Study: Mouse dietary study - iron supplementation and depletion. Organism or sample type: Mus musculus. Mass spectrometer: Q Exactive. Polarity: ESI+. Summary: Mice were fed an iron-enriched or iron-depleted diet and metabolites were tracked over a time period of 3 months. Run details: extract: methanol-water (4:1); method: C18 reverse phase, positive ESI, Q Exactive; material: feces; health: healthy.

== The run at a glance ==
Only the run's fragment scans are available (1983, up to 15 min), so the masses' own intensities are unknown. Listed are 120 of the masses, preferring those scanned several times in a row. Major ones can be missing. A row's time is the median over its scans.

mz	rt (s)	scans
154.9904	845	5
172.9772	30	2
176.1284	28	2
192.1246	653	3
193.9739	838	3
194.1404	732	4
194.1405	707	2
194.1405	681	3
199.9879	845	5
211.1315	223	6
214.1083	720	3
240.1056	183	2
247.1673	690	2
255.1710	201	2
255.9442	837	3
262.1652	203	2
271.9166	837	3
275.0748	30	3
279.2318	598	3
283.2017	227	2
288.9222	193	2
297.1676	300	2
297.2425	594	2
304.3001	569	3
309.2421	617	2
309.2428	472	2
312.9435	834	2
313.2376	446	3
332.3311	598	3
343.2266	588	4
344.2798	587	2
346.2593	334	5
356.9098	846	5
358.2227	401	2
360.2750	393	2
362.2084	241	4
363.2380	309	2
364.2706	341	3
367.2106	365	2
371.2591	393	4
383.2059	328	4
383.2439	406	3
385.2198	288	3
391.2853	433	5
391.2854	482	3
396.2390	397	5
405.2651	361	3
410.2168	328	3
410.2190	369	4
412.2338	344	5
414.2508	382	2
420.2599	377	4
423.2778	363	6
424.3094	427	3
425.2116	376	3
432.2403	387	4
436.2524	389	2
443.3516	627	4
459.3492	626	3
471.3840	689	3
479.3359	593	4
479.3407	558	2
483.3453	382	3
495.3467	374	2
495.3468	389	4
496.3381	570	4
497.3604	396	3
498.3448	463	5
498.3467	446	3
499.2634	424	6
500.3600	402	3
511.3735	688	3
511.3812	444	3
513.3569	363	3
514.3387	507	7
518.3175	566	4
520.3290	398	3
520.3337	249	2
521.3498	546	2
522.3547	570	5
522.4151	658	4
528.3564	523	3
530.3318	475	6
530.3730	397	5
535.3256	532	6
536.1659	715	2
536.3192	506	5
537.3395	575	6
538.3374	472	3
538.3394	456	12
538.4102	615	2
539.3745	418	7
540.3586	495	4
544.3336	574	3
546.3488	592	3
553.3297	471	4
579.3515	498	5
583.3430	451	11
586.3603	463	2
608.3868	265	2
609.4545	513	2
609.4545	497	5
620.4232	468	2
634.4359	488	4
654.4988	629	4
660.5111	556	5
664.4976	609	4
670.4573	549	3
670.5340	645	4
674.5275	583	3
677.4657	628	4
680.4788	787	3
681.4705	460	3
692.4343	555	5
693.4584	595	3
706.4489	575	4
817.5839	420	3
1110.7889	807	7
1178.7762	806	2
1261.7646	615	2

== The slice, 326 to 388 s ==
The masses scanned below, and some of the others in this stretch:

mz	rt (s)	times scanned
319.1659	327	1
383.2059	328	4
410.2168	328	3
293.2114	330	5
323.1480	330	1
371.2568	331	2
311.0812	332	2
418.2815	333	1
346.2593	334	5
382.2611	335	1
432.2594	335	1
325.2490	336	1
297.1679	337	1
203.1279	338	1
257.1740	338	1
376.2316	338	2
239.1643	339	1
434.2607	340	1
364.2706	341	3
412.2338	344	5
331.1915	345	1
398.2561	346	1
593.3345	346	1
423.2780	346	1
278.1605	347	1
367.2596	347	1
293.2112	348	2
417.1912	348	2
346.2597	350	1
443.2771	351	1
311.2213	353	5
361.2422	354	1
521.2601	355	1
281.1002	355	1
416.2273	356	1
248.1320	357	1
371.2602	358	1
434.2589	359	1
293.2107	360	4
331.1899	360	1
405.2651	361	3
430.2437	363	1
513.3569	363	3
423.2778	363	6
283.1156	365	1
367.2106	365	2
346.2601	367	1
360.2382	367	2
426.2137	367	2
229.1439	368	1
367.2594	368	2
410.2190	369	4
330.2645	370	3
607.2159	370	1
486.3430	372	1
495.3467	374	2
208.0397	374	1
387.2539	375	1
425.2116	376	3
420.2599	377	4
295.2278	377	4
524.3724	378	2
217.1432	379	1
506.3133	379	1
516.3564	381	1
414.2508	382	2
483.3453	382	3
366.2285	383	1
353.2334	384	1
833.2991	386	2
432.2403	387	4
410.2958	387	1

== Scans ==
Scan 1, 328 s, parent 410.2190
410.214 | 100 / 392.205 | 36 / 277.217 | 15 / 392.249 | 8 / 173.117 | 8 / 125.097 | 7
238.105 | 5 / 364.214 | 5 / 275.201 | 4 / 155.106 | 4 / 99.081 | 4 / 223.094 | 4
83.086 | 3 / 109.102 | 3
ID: Precursor loses CH2O2 to 364.214. Small ions: 125.097 C8H13O+, 109.102 C8H13+, 83.086 C6H11+.

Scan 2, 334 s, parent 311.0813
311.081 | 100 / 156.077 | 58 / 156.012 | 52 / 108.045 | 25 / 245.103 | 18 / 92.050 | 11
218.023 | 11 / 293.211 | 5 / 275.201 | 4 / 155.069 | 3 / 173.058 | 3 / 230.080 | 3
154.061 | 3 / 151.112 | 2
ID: Neutral formula C12H14N4O4S ([M+H]+); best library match Sulfadimethoxine, SMILES n1c(NS(=O)(=O)c2ccc(N)cc2)cc(OC)nc1OC. (Benzenoids / Benzene and substituted derivatives).
Assigned peaks: 311.081: precursor | 245.103: C12H13N4O2+ | 218.023: C6H8N3O4S+ (piece *S(=O)(=O)Nc1cc(OC)nc(OC)n1) | 156.077: C6H10N3O2+ (piece *Nc1cc(OC)nc(OC)n1) | 156.012: C6H6NO2S+ (piece *S(=O)(=O)c1ccc(N)cc1) | 154.061: C6H8N3O2+ (piece *Nc1cc(OC)nc(OC)n1) | 108.045: C6H6NO+ | 92.050: C6H6N+ (piece *c1ccc(N)cc1)

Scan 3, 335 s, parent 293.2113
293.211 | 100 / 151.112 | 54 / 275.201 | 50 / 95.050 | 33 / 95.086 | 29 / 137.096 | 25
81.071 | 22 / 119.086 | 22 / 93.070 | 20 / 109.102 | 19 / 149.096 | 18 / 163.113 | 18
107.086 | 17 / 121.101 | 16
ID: Composition C18H29O3+; not identified further.
Assigned peaks: 293.211: precursor | 275.201: C18H27O2+ | 163.113: C11H15O+ | 151.112: C10H15O+ | 149.096: C10H13O+ | 137.096: C9H13O+ | 121.101: C9H13+ | 119.086: C9H11+ | 109.102: C8H13+ | 107.086: C8H11+ | 95.086: C7H11+ | 95.050: C6H7O+ | 93.070: C7H9+ | 81.071: C6H9+

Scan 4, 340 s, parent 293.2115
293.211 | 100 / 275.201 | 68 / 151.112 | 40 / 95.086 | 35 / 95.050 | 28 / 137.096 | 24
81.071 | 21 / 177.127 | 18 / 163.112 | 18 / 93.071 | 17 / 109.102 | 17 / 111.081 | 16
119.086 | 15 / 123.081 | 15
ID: Composition C18H29O3+; not identified further.
Assigned peaks: 293.211: precursor | 275.201: C18H27O2+ | 177.127: C12H17O+ | 163.112: C11H15O+ | 151.112: C10H15O+ | 137.096: C9H13O+ | 123.081: C8H11O+ | 119.086: C9H11+ | 111.081: C7H11O+ | 109.102: C8H13+ | 95.086: C7H11+ | 95.050: C6H7O+ | 93.071: C7H9+ | 81.071: C6H9+

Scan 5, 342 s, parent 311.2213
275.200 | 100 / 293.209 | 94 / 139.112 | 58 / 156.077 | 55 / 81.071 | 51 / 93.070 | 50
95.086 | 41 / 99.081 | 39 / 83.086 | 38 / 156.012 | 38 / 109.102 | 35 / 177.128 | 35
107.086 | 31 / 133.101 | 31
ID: Composition C18H31O4+; not identified further.
Assigned peaks: 275.200: C18H27O2+ | 177.128: C12H17O+ | 139.112: C9H15O+ | 133.101: C10H13+ | 109.102: C8H13+ | 107.086: C8H11+ | 99.081: C6H11O+ | 95.086: C7H11+ | 93.070: C7H9+ | 83.086: C6H11+ | 81.071: C6H9+

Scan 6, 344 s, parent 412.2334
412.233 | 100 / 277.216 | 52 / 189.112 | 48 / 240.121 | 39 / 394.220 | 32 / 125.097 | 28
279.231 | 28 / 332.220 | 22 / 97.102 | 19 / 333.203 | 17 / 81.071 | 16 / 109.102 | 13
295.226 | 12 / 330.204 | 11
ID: Formula only (level 4): ion C21H34NO7+; adduct uncertain.
Assigned peaks: 412.233: precursor | 295.226: C18H31O3+ | 277.216: C18H29O2+ | 189.112: C9H17O4+ | 125.097: C8H13O+ | 109.102: C8H13+ | 97.102: C7H13+ | 81.071: C6H9+

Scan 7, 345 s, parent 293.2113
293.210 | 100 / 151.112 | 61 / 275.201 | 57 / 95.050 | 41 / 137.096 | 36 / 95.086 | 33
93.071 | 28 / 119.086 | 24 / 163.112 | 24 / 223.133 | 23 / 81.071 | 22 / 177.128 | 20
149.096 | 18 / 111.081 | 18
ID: Composition C18H29O3+; not identified further.
Assigned peaks: 293.210: precursor | 275.201: C18H27O2+ | 223.133: C13H19O3+ | 177.128: C12H17O+ | 163.112: C11H15O+ | 151.112: C10H15O+ | 149.096: C10H13O+ | 137.096: C9H13O+ | 119.086: C9H11+ | 111.081: C7H11O+ | 95.086: C7H11+ | 95.050: C6H7O+ | 93.071: C7H9+ | 81.071: C6H9+

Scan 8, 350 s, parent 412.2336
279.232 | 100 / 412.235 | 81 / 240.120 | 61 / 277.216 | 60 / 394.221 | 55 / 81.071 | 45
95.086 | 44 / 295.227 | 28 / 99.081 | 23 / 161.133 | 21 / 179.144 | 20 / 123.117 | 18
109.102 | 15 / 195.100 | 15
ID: Formula only (level 4): ion C21H34NO7+; adduct uncertain.
Assigned peaks: 412.235: precursor | 295.227: C18H31O3+ | 279.232: C18H31O2+ | 277.216: C18H29O2+ | 179.144: C12H19O+ | 161.133: C12H17+ | 123.117: C9H15+ | 109.102: C8H13+ | 99.081: C6H11O+ | 95.086: C7H11+ | 81.071: C6H9+

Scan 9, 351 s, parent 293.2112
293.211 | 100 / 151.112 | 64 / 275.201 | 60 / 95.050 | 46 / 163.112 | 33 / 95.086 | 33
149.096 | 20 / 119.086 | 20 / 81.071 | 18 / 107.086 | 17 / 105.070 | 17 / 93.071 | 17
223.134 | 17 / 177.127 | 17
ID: Composition C18H29O3+; not identified further.
Assigned peaks: 293.211: precursor | 275.201: C18H27O2+ | 223.134: C13H19O3+ | 177.127: C12H17O+ | 163.112: C11H15O+ | 151.112: C10H15O+ | 149.096: C10H13O+ | 119.086: C9H11+ | 107.086: C8H11+ | 105.070: C8H9+ | 95.086: C7H11+ | 95.050: C6H7O+ | 93.071: C7H9+ | 81.071: C6H9+

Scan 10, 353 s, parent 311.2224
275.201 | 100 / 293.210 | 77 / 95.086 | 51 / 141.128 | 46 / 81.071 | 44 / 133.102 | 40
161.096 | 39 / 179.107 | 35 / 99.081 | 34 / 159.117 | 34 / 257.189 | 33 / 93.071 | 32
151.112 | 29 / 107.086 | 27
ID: Composition C18H31O4+; not identified further. Likely class: Fatty Acyls.
Assigned peaks: 275.201: C18H27O2+ | 179.107: C11H15O2+ | 161.096: C11H13O+ | 159.117: C12H15+ | 151.112: C10H15O+ | 141.128: C9H17O+ | 133.102: C10H13+ | 107.086: C8H11+ | 99.081: C6H11O+ | 95.086: C7H11+ | 93.071: C7H9+ | 81.071: C6H9+

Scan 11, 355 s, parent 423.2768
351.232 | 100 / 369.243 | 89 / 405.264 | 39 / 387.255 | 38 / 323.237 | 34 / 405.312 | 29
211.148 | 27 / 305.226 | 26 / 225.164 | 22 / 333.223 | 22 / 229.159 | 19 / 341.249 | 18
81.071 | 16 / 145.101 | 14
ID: Level 3: related to the [M+H]+ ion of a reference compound, CCC(CO)OC(=O)CCC(C)C1CCC2C3C(=O)CC4CC(O)CCC4(C)C3CC(=O)C12C, with -C4H6 (-54.0470 Da). So [M+H]+ of C24H38O6. Treat the relationship as a lead only.
Assigned peaks: 405.264: C24H37O5+ | 387.255: C24H35O4+ | 369.243: C24H33O3+ | 351.232: C24H31O2+ | 341.249: C23H33O2+ | 333.223: C24H29O+ | 323.237: C23H31O+ | 305.226: C23H29+ | 229.159: C16H21O+ | 211.148: C16H19+ | 145.101: C11H13+

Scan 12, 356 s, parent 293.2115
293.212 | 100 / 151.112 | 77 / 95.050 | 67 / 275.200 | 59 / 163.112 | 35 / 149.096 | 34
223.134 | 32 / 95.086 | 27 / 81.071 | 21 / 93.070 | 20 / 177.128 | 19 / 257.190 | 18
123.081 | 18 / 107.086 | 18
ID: Composition C18H29O3+; not identified further.
Assigned peaks: 293.212: precursor | 257.190: C18H25O+ | 223.134: C13H19O3+ | 177.128: C12H17O+ | 163.112: C11H15O+ | 151.112: C10H15O+ | 149.096: C10H13O+ | 123.081: C8H11O+ | 107.086: C8H11+ | 95.086: C7H11+ | 95.050: C6H7O+ | 93.070: C7H9+ | 81.071: C6H9+

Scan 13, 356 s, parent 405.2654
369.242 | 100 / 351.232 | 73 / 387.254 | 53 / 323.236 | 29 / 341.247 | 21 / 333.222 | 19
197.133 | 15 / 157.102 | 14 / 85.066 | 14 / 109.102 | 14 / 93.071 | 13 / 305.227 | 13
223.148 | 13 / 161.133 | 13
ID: Elutes with scan 11, and together they fit one molecule, C24H38O6, as [M+H]+ there and [M+H-H2O]+ here. That would make the ion C24H37O5+.
Assigned peaks: 387.254: C24H35O4+ | 369.242: C24H33O3+ | 351.232: C24H31O2+ | 341.247: C23H33O2+ | 333.222: C24H29O+ | 305.227: C23H29+ | 197.133: C15H17+ | 161.133: C12H17+ | 157.102: C12H13+ | 109.102: C8H13+ | 93.071: C7H9+ | 85.066: C5H9O+

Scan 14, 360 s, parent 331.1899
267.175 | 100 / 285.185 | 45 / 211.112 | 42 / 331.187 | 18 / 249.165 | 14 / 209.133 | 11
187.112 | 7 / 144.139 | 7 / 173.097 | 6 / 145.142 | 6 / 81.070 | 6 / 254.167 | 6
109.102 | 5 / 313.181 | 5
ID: Composition C20H27O4+; not identified further. Likely class: Prenol lipids.
Assigned peaks: 313.181: C20H25O3+ | 285.185: C19H25O2+ | 267.175: C19H23O+ | 249.165: C19H21+ | 211.112: C15H15O+ | 209.133: C16H17+ | 187.112: C13H15O+ | 173.097: C12H13O+ | 109.102: C8H13+ | 81.070: C6H9+

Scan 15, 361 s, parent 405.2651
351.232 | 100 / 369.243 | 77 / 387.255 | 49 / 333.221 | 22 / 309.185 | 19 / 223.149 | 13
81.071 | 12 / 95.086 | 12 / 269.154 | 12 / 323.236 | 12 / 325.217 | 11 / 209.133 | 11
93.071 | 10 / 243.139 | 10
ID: Appears at about the same time as scan 11, and the two masses fit one molecule, C24H38O6, as [M+H]+ there and [M+H-H2O]+ here. The ion is then C24H37O5+.
Assigned peaks: 387.255: C24H35O4+ | 369.243: C24H33O3+ | 351.232: C24H31O2+ | 333.221: C24H29O+ | 325.217: C22H29O2+ | 309.185: C21H25O2+ | 243.139: C16H19O2+ | 209.133: C16H17+ | 95.086: C7H11+ | 93.071: C7H9+ | 81.071: C6H9+
Chance of each structure for C24H36O5 [M+H]+: 12alpha-hydroxy-3,7-diketocholanic acid, CC(CCC(=O)O)C1CCC2C3C(=O)CC4CC(=O)CCC4(C)C3CC(O)C12C 15% | 3alpha,12alpha-Dihydroxy-6-oxo-5beta-chol-7-en-24-oic Acid, CC(CCC(=O)O)C1CCC2C3=CC(=O)C4CC(O)CCC4(C)C3CC(O)C21C 9% | 6,7-diketolithocholic acid, CC(CCC(=O)O)C1CCC2C3C(=O)C(=O)C4CC(O)CCC4(C)C3CCC12C 4% | 3alpha-Hydroxy-1,7-dioxo-5beta-cholan-24-oic Acid, CC(CCC(=O)O)C1CCC2C3C(=O)CC4CC(O)CC(=O)C4(C)C3CCC12C 4% | 2beta,3beta-Dihydroxy-6-oxo-5alpha-chol-7-en-24-oic acid, CC(CCC(=O)O)C1CCC2C3=CC(=O)C4CC(O)C(O)CC4(C)C3CCC21C 3% | something else 65%

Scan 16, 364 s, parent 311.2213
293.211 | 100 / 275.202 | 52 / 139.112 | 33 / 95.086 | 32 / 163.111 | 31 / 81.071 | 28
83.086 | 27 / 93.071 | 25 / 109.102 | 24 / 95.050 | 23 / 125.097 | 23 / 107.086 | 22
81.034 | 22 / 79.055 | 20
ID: Composition C18H31O4+; not identified further.
Assigned peaks: 293.211: C18H29O3+ | 275.202: C18H27O2+ | 139.112: C9H15O+ | 125.097: C8H13O+ | 109.102: C8H13+ | 107.086: C8H11+ | 95.086: C7H11+ | 95.050: C6H7O+ | 93.071: C7H9+ | 83.086: C6H11+ | 81.071: C6H9+ | 81.034: C5H5O+ | 79.055: C6H7+

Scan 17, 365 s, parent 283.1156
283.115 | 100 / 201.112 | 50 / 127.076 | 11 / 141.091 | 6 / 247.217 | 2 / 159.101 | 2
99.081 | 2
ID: Best ion formula, uncertain: C12H20NaO6+.
Assigned peaks: 283.115: precursor | 201.112: C10H17O4+ | 141.091: C8H13O2+ | 127.076: C7H11O2+
Chance of each structure for C12H20O6 [M+Na]+: COC1(C)CC(OC(C)=O)OC(C)C1OC(C)=O 10% | 2,2-bis(acetyloxymethyl)butyl acetate, CCC(COC(C)=O)(COC(C)=O)COC(C)=O 7% | something else 83%

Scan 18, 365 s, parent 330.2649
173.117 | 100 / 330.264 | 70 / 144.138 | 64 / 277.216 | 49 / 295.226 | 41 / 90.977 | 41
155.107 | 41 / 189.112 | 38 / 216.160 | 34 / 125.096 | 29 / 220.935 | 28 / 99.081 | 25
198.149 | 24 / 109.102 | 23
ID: Composition C18H36NO4+; not identified further.
Assigned peaks: 330.264: precursor | 295.226: C18H31O3+ | 277.216: C18H29O2+ | 216.160: C11H22NO3+ | 198.149: C11H20NO2+ | 189.112: C9H17O4+ | 173.117: C9H17O3+ | 155.107: C9H15O2+ | 144.138: C8H18NO+ | 125.096: C8H13O+ | 109.102: C8H13+ | 99.081: C6H11O+

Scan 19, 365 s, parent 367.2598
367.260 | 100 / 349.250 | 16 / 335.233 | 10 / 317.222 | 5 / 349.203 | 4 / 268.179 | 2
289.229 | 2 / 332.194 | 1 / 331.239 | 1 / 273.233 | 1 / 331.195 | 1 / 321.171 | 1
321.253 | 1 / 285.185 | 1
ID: C20H35N2O4+; most likely C20H34N2O4 as [M+H]+. No structure assigned.
Assigned peaks: 367.260: precursor | 349.250: C20H33N2O3+ | 335.233: C19H31N2O3+ | 331.239: C20H31N2O2+ | 321.253: C19H33N2O2+ | 317.222: C19H29N2O2+ | 289.229: C18H29N2O+ | 285.185: C19H25O2+ | 273.233: C18H29N2+ | 268.179: C14H24N2O3+•
Chance of each structure for C20H34N2O4 [M+H]+: CCCCCCC1CCC2(NC(=O)NC2=O)C1CCCCCCC(=O)O 23% | COC(=O)C=CCCCCC1CNC(=O)N1CCC(O)C1CCCCC1 3% | something else 74%

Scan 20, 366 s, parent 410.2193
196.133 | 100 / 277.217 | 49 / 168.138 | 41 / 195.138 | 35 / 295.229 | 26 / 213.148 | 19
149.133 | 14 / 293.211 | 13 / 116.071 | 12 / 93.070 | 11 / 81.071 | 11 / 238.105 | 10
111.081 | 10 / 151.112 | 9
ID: Small ions: 149.133 C11H17+, 116.071 C5H10NO2+, 93.070 C7H9+, 81.071 C6H9+. Ranked ion formulas (unconfirmed): C21H32NO7+ 0.34.

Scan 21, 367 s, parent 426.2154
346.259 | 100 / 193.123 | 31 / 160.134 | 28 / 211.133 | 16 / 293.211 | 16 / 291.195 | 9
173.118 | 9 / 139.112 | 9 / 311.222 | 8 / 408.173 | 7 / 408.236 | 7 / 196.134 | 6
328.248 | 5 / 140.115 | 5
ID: Precursor loses SO3 to 346.259. Ranked ion formulas (unconfirmed): C18H36NO8S+ 0.12.

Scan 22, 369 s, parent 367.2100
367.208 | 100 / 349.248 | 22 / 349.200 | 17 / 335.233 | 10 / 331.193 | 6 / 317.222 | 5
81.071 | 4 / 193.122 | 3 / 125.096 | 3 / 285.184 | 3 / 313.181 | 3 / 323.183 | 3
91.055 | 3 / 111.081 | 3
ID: Best ion formula, uncertain: C18H32NaO6+.
Assigned peaks: 367.208: precursor | 349.200: C18H30NaO5+ | 323.183: C16H28NaO5+ | 193.122: C12H17O2+ | 125.096: C8H13O+ | 111.081: C7H11O+ | 91.055: C7H7+ | 81.071: C6H9+

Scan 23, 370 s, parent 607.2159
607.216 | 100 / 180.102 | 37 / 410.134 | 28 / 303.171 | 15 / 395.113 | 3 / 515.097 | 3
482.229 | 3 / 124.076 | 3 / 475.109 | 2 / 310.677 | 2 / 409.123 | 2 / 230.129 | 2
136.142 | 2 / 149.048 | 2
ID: C31H36NaO11+; most likely C31H36O11 as [M+Na]+. No structure assigned. A better scan would help confirm this.
Assigned peaks: 607.216: precursor | 410.134: C21H23NaO7+• | 303.171: C20H24NaO+

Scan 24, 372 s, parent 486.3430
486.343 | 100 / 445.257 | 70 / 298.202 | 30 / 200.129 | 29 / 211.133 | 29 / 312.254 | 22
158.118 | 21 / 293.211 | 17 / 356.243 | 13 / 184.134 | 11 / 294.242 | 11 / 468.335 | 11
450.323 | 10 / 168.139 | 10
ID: Precursor loses H2O to 468.335, 2 H2O to 450.323.

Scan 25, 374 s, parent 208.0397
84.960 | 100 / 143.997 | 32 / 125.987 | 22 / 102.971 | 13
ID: Probably not a sample metabolite as such: calcium adduct ion, CaC7H10N3O2+.

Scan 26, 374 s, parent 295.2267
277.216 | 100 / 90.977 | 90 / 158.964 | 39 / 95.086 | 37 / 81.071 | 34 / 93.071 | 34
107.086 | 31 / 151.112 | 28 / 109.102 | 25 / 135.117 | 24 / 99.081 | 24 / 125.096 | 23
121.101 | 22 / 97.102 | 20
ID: C18H31O3+; most likely C18H30O3 as [M+H]+. No structure assigned.
Assigned peaks: 277.216: C18H29O2+ | 151.112: C10H15O+ | 135.117: C10H15+ | 125.096: C8H13O+ | 121.101: C9H13+ | 109.102: C8H13+ | 107.086: C8H11+ | 99.081: C6H11O+ | 97.102: C7H13+ | 95.086: C7H11+ | 93.071: C7H9+ | 81.071: C6H9+

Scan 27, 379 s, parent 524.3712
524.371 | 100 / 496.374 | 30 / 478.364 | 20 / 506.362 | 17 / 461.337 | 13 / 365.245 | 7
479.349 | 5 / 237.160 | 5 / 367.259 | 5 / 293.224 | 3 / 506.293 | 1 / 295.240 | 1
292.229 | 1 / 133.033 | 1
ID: Precursor loses H2O to 506.362. Ranked ion formulas (unconfirmed): C28H50N3O6+ 0.53. Top candidate: [M+H]+ of C28H49N3O6. Under C28H50N3O6+: assigned ions: 506.362 C28H48N3O5+, 496.374 C27H50N3O5+, 479.349 C27H47N2O5+, 478.364 C27H48N3O4+, 461.337 C27H45N2O4+, 367.259 C20H35N2O4+, 365.245 C20H33N2O4+, 295.240 C17H31N2O2+, 293.224 C17H29N2O2+, 292.229 C18H30NO2+, 237.160 C13H21N2O2+.

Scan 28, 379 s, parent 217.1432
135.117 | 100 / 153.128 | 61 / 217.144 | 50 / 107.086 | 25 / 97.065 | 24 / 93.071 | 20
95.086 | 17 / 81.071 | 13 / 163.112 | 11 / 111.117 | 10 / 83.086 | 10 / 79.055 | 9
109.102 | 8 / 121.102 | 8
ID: Likely Undecanedioic acid, O=C(O)CCCCCCCCCC(=O)O (C11H20O4, [M+H]+).
Assigned peaks: 217.144: precursor | 163.112: C11H15O+ | 153.128: C10H17O+ | 135.117: C10H15+ | 121.102: C9H13+ | 111.117: C8H15+ | 109.102: C8H13+ | 107.086: C8H11+ | 97.065: C6H9O+ | 95.086: C7H11+ | 93.071: C7H9+ | 83.086: C6H11+ | 81.071: C6H9+ | 79.055: C6H7+
Chance of each structure for C11H20O4 [M+H]+: Undecanedioic acid, O=C(O)CCCCCCCCCC(=O)O 84% | something else 16%

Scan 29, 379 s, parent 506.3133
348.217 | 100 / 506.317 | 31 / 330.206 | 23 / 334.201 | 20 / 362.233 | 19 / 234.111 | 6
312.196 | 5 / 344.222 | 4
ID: Ranked ion formulas (unconfirmed): C28H44NO7+ 0.28.

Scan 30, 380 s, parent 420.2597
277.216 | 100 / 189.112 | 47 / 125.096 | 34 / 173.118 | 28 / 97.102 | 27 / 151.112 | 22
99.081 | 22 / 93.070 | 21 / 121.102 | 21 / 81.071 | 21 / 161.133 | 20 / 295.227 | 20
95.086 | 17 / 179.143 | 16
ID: Ranked ion formulas (unconfirmed): C20H38NO8+ 0.69. Top candidate: [M+NH4]+ of C20H34O8. Under C20H38NO8+: assigned product ions: 295.227 C18H31O3+, 277.216 C18H29O2+, 189.112 C9H17O4+, 179.143 C12H19O+, 173.118 C9H17O3+, 161.133 C12H17+, 151.112 C10H15O+, 125.096 C8H13O+, 121.102 C9H13+, 99.081 C6H11O+, 97.102 C7H13+, 95.086 C7H11+, 93.070 C7H9+, 81.071 C6H9+.

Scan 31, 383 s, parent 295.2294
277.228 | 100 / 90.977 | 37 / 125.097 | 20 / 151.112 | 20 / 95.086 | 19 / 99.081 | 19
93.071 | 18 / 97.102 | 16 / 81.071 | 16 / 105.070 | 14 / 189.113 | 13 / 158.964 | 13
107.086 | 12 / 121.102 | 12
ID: Small ions: 107.086 C8H11+, 97.102 C7H13+, 95.086 C7H11+, 93.071 C7H9+, 81.071 C6H9+.

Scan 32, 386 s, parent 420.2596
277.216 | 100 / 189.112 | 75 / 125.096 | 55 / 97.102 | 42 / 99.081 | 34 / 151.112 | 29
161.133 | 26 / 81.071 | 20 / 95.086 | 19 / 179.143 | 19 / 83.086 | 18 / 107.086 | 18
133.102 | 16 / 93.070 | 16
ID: C20H38NO8+; most likely C20H34O8 as [M+NH4]+. No structure assigned. A better scan would help confirm this.
Assigned peaks: 277.216: C18H29O2+ | 189.112: C9H17O4+ | 179.143: C12H19O+ | 161.133: C12H17+ | 151.112: C10H15O+ | 133.102: C10H13+ | 125.096: C8H13O+ | 107.086: C8H11+ | 99.081: C6H11O+ | 97.102: C7H13+ | 95.086: C7H11+ | 93.070: C7H9+ | 83.086: C6H11+ | 81.071: C6H9+
Chance of each structure for C20H34O8 [M+NH4]+: hexadecane-1,8,9,16-tetracarboxylic acid, O=C(O)CCCCCCCC(C(=O)O)C(CCCCCCCC(=O)O)C(=O)O 9% | hexadecane-1,4,5,16-tetracarboxylic acid, O=C(O)CCCCCCCCCCCC(C(=O)O)C(CCCC(=O)O)C(=O)O 4% | hexadecane-1,7,10,16-tetracarboxylic acid, O=C(O)CCCCCCC(CCC(CCCCCCC(=O)O)C(=O)O)C(=O)O 3% | something else 84%

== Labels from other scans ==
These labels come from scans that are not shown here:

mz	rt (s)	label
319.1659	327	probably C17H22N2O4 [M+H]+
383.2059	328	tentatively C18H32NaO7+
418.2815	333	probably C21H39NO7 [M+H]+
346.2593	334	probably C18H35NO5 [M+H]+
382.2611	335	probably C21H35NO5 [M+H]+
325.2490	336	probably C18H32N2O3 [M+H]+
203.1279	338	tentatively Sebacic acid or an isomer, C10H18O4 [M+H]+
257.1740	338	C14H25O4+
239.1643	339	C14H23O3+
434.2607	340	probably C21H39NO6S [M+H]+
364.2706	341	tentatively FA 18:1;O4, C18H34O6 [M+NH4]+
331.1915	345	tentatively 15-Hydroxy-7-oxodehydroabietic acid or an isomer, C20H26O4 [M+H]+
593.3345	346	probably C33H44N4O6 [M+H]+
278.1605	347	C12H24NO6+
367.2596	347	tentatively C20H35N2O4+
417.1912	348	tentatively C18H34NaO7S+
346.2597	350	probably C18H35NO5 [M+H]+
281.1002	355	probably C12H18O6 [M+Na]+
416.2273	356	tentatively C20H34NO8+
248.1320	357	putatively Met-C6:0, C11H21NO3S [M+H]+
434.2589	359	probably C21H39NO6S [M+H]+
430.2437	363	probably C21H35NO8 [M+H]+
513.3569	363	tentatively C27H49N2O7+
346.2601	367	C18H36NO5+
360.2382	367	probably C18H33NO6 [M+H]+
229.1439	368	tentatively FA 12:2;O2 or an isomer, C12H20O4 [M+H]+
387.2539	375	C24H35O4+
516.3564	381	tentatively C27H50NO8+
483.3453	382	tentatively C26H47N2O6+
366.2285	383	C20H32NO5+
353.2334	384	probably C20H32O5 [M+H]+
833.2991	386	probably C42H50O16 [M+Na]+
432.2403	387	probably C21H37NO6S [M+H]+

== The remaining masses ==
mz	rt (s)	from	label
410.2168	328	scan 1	unknown
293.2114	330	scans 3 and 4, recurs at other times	C18H29O3+ (perhaps background, or a peak's tail)
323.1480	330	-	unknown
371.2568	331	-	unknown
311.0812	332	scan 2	putatively Sulfadimethoxine, C12H14N4O4S [M+H]+, often an added standard
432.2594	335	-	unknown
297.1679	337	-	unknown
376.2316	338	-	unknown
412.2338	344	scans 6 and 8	C21H34NO7+
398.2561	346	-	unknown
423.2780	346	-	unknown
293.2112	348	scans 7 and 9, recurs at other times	C18H29O3+ (perhaps background, or a peak's tail)
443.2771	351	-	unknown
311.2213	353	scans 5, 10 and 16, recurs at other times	C18H31O4+ (perhaps background, or a peak's tail)
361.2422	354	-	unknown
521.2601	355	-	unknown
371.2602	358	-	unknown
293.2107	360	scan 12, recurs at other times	C18H29O3+ (perhaps background, or a peak's tail)
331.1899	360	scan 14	C20H27O4+
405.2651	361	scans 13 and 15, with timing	probably [M+H-H2O]+ of the molecule that gives 423.2778 (C24H38O6)
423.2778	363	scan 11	probably C24H38O6 [M+H]+
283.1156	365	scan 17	tentatively C12H20NaO6+
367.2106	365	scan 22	tentatively C18H32NaO6+
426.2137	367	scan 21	unknown
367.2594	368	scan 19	probably C20H34N2O4 [M+H]+
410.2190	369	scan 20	unknown
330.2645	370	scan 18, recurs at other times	C18H36NO4+ (perhaps background, or a peak's tail)
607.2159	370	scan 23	probably C31H36O11 [M+Na]+
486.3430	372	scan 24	unknown
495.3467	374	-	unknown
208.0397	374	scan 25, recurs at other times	probably a calcium adduct ion (perhaps background, or a peak's tail)
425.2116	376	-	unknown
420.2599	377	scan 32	probably C20H34O8 [M+NH4]+
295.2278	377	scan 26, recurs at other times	probably C18H30O3 [M+H]+ (perhaps background, or a peak's tail)
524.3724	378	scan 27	unknown
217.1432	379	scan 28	likely Undecanedioic acid, C11H20O4 [M+H]+
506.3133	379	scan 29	unknown
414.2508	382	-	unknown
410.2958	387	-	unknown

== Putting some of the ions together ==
- At 363 s, 2 masses probably come from one molecule, C24H38O6: 423.2778 [M+H]+ and 405.2651 [M+H-H2O]+.